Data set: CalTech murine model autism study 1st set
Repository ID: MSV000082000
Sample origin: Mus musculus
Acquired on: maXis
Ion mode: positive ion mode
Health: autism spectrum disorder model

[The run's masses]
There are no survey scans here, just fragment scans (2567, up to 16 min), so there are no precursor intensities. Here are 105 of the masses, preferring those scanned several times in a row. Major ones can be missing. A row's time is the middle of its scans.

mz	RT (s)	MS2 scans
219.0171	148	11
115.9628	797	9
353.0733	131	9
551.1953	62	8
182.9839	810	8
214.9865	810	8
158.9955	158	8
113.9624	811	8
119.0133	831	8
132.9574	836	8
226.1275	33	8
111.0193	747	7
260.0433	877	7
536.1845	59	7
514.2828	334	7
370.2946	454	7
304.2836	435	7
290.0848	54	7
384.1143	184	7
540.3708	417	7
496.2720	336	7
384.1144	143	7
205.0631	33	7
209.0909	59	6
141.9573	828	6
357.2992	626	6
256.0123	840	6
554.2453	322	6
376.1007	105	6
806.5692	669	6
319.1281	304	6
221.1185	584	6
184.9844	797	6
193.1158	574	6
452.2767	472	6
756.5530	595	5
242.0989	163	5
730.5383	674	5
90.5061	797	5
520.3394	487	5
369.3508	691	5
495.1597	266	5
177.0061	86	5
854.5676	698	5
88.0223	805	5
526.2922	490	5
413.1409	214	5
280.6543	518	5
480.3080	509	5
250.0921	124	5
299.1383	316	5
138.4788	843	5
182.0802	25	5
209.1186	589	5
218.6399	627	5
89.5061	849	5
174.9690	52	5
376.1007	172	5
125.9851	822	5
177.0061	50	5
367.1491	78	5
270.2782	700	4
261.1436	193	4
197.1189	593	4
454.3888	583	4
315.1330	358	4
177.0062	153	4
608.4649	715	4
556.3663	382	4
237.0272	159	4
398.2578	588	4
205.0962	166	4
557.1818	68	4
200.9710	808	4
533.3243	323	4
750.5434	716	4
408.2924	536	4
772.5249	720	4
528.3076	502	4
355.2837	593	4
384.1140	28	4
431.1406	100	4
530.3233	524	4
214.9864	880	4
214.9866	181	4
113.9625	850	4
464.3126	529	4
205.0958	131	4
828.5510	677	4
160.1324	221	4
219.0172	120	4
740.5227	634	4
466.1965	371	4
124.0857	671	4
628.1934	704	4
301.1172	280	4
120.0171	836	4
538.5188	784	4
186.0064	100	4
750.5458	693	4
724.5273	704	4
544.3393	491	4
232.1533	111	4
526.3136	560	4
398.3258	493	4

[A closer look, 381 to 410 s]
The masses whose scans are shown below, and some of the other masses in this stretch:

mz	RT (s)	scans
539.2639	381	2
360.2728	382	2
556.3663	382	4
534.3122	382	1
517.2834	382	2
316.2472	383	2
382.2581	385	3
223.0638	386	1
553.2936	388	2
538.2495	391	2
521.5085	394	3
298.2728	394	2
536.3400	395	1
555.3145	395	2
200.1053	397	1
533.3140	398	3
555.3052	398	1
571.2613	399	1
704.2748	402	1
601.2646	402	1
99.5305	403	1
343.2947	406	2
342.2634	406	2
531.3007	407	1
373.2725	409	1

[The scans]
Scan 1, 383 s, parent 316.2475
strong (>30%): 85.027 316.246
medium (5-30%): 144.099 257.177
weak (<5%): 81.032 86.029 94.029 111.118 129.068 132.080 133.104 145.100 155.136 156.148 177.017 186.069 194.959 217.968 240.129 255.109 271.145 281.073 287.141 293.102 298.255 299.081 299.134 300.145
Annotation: The ion is C17H34NO4+. Likely class: Fatty Acyls.
Assigned peaks: 81.032 C5H5O+; 85.027 C4H5O2+; 94.029 C5H4NO+; 132.080 C9H10N+; 316.246 C17H34NO4+ (precursor)

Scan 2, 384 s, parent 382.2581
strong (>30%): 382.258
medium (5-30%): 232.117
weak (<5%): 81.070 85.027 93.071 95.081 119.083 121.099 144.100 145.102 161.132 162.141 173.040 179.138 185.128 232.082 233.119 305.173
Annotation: Tentative composition C21H36NO5+. A better scan would help confirm this.
Assigned peaks: 81.070 C6H9+; 85.027 C4H5O2+; 161.132 C12H17+; 232.117 C10H18NO5+ (loss of C11H18); 305.173 C18H25O4+; 382.258 C21H36NO5+ (precursor)

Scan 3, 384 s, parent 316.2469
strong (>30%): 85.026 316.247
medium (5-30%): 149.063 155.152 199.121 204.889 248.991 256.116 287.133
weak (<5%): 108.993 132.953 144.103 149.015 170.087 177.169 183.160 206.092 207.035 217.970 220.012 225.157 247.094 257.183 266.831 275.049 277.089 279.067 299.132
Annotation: Tentative composition C17H34NO4+.

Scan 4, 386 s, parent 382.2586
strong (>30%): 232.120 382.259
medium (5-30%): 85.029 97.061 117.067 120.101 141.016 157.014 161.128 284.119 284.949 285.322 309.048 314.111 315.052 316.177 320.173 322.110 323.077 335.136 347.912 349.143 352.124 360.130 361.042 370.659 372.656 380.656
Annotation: Tentative composition C21H36NO5+. A better scan would help confirm this.

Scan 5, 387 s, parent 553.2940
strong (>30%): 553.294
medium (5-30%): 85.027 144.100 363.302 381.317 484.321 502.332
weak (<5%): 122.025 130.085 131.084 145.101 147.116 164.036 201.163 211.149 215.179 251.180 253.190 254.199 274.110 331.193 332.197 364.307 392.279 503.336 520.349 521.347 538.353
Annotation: Small ions: 147.116 C11H15+, 145.101 C11H13+, 131.084 C10H11+. No confident formula. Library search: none.

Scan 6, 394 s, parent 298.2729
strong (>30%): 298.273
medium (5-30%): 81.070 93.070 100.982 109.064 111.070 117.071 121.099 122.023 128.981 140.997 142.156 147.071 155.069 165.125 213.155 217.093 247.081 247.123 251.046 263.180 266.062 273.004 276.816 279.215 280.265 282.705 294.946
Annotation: Tentative composition C18H36NO2+. Some main peaks are unassigned, so the spectrum may be mixed.

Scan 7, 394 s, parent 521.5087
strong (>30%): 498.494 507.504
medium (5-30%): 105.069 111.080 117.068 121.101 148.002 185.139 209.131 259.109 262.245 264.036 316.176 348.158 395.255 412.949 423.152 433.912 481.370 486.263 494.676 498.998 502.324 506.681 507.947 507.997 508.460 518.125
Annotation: Small ions: 121.101 C9H13+, 111.080 C7H11O+, 105.069 C8H9+. No confident formula. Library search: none.

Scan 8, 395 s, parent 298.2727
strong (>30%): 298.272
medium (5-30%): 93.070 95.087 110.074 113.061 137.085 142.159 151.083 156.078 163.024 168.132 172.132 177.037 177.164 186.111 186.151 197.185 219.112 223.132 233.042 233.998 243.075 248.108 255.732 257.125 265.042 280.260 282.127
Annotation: Tentative composition C18H36NO2+.

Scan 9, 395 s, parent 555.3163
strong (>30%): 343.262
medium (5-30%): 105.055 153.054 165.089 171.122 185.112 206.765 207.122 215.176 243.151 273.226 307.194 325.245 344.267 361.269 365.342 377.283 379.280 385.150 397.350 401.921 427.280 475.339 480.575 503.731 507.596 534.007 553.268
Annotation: Tentative composition C29H47O10+.
Assigned peaks: 105.055 C4H9O3+; 153.054 C8H9O3+; 165.089 C10H13O2+; 207.122 C9H19O5+; 343.262 C23H35O2+; 361.269 C23H37O3+ (loss of C6H10O7); 377.283 C27H37O+; 379.280 C23H39O4+ (loss of C6H8O6); 385.150 C18H25O9+ (loss of C11H22O); 427.280 C27H39O4+
Ranked candidates for C29H46O10 [M+H]+: CC(CC(=O)O)C1CCC2C3C(O)CC4CC(OC5OC(C(=O)O)C(O)C(O)C5O)CCC4(C)C3CCC12C: 7%; CC(CC(=O)OC1OC(C(=O)O)C(O)C(O)C1O)C1CCC2C3C(O)CC4CC(O)CCC4(C)C3CCC12C: 3%; not listed: 90%

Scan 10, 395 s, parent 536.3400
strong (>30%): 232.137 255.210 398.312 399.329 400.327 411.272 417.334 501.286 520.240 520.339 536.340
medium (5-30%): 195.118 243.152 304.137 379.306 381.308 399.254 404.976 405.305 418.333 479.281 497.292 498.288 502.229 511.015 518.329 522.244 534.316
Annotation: Tentative composition C30H50NO5S+. A better scan would help confirm this.

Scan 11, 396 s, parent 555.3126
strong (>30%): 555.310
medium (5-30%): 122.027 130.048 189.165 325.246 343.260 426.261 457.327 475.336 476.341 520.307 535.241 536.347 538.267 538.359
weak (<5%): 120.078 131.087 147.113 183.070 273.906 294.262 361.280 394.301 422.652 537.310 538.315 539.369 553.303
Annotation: No confident formula. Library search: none.

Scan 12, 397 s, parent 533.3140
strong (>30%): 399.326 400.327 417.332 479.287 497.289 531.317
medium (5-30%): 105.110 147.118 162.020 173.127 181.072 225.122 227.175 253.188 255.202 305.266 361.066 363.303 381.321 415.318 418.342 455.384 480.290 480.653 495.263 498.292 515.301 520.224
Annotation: Tentatively 5b-Cyprinol sulfate, CC(CCCC(CO)COS(=O)(=O)O)C1CCC2C3C(O)CC4CC(O)CCC4(C)C3CC(O)C12C or a related isomer (C27H48O8S, [M+H]+).

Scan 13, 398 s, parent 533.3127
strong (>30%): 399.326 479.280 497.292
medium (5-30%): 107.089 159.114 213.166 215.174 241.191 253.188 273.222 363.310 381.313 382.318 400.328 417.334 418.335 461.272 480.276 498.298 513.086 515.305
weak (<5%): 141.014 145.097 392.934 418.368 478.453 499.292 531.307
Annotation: Tentatively 5b-Cyprinol sulfate, CC(CCCC(CO)COS(=O)(=O)O)C1CCC2C3C(O)CC4CC(O)CCC4(C)C3CC(O)C12C or a related isomer (C27H48O8S, [M+H]+). Likely class: Steroids and steroid derivatives.
Assigned peaks: 213.166 C13H25S+; 273.222 C16H33OS+; 363.310 C20H43O5+ (loss of C7H6O3S); 399.326 C24H47O2S+ (loss of C3H2O6); 417.334 C24H49O3S+ (loss of C3O5); 461.272 C27H41O4S+; 479.280 C27H43O5S+ (loss of 3 H2O); 497.292 C27H45O6S+ (loss of 2 H2O)

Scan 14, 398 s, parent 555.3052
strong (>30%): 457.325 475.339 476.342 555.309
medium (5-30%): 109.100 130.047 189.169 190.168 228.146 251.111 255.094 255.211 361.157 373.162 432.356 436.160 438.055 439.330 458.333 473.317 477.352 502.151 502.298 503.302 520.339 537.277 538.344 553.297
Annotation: Losses from the precursor: HPO3 to 475.339, H3PO4 to 457.325. No confident formula. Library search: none.

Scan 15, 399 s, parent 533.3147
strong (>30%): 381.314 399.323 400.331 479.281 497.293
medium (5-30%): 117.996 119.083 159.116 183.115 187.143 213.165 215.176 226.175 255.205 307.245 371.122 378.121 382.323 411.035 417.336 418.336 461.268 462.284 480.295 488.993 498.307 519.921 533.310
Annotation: Ion C27H49O8S+, likely [M+H]+ of C27H48O8S; structure open. Likely class: Steroids and steroid derivatives.
Assigned peaks: 159.116 C12H15+; 183.115 C14H15+; 213.165 C13H25S+; 381.314 C24H45OS+ (loss of C3H4O7); 417.336 C24H49O3S+ (loss of C3O5); 461.268 C27H41O4S+; 479.281 C27H43O5S+ (loss of 3 H2O); 497.293 C27H45O6S+ (loss of 2 H2O); 533.310 C27H49O8S+ (precursor)
Ranked candidates for C27H48O8S [M+H]+: CC(CCCC(C)(O)COS(=O)(=O)O)C1CCC2C3C(O)CC4CC(O)CCC4(C)C3CC(O)C12C: 6%; CC(C)C(O)CCC(C)C1CC(OS(=O)(=O)O)C2C3CC(O)C4(O)CC(O)CCC4(C)C3CCC12C: 3%; CC(CCCC(C)C1CC(O)C2C3CC(O)C4(O)CC(O)CCC4(C)C3CCC12C)COS(=O)(=O)O: 3%; not listed: 88%

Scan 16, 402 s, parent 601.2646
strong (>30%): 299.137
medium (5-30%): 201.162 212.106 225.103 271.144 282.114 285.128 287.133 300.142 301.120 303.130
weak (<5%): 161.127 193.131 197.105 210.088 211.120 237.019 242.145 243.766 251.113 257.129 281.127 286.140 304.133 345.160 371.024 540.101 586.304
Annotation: Tentative composition C33H37N4O7+. Likely class: Tetrapyrroles and derivatives.
Assigned peaks: 193.131 C11H17N2O+; 197.105 C13H13N2+; 201.162 C15H21+; 212.106 C14H14NO+; 257.129 C20H17+; 271.144 C16H19N2O2+; 281.127 C17H17N2O2+; 285.128 C12H19N3O5+•; 287.133 C11H19N4O5+; 299.137 C17H19N2O3+; 301.120 C21H17O2+

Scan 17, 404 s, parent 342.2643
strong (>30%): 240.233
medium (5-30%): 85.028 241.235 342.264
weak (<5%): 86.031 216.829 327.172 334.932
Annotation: Tentative composition C19H36NO4+.

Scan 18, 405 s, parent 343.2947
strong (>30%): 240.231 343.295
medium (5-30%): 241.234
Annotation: The ion is C19H39N2O3+. Likely class: Carboxylic acids and derivatives.
Assigned peaks: 240.231 C15H30NO+ (loss of C4H9NO2); 343.295 C19H39N2O3+ (precursor)

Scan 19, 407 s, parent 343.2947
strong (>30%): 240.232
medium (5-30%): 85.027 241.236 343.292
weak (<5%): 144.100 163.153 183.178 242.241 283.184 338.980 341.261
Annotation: The ion is C19H39N2O3+. Likely class: Carboxylic acids and derivatives. A better scan would help confirm this.
Assigned peaks: 240.232 C15H30NO+ (loss of C4H9NO2); 343.292 C19H39N2O3+ (precursor)

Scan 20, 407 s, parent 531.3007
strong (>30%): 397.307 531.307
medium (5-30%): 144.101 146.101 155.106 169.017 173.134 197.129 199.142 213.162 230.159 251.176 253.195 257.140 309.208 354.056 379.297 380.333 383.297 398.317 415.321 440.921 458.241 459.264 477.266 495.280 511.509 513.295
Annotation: Losses from the precursor: 2 H2O to 495.280, 3 H2O to 477.266. No confident formula. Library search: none.

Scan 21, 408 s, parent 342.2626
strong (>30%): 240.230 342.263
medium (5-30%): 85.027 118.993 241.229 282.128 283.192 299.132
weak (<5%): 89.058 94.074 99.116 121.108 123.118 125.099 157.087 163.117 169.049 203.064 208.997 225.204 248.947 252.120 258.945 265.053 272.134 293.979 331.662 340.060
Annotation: Tentative composition C19H36NO4+. Likely class: Fatty Acyls.
Assigned peaks: 85.027 C4H5O2+; 99.116 C7H15+; 169.049 C8H9O4+; 240.230 C15H30NO+ (loss of C4H6O3); 342.263 C19H36NO4+ (precursor)

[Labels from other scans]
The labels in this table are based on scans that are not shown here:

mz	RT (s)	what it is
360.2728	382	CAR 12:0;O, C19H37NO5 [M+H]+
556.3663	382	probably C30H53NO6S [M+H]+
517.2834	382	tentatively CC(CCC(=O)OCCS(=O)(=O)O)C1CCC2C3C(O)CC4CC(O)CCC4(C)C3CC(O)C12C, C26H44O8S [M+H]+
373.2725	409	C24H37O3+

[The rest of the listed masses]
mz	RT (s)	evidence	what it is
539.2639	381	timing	probably [M+Na]+ of the molecule that gives 517.2834 (C26H44O8S)
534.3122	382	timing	probably [M+NH4]+ of the molecule that gives 517.2834 (C26H44O8S)
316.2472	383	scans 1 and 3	C17H34NO4+
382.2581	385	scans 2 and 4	tentatively C21H36NO5+
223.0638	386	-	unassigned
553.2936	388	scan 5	unassigned
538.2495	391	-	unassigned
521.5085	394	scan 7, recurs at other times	unassigned (perhaps background, or a peak's tail)
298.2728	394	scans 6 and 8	tentatively C18H36NO2+ (the spectrum may be mixed)
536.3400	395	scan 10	tentatively C30H50NO5S+
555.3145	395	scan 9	tentatively C29H47O10+
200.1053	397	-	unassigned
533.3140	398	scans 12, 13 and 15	tentatively 5b-Cyprinol sulfate or an isomer, C27H48O8S [M+H]+
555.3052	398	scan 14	unassigned
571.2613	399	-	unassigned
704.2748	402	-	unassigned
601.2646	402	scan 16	tentatively C33H37N4O7+
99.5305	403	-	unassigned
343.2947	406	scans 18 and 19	C19H39N2O3+
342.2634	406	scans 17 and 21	tentatively C19H36NO4+
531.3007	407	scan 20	unassigned

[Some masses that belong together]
- At 382 s, 3 masses probably come from one molecule, tentatively CC(CCC(=O)OCCS(=O)(=O)O)C1CCC2C3C(O)CC4CC(O)CCC4(C)C3CC(O)C12C (C26H44O8S): 517.2834 [M+H]+, 539.2639 [M+Na]+ and 534.3122 [M+NH4]+.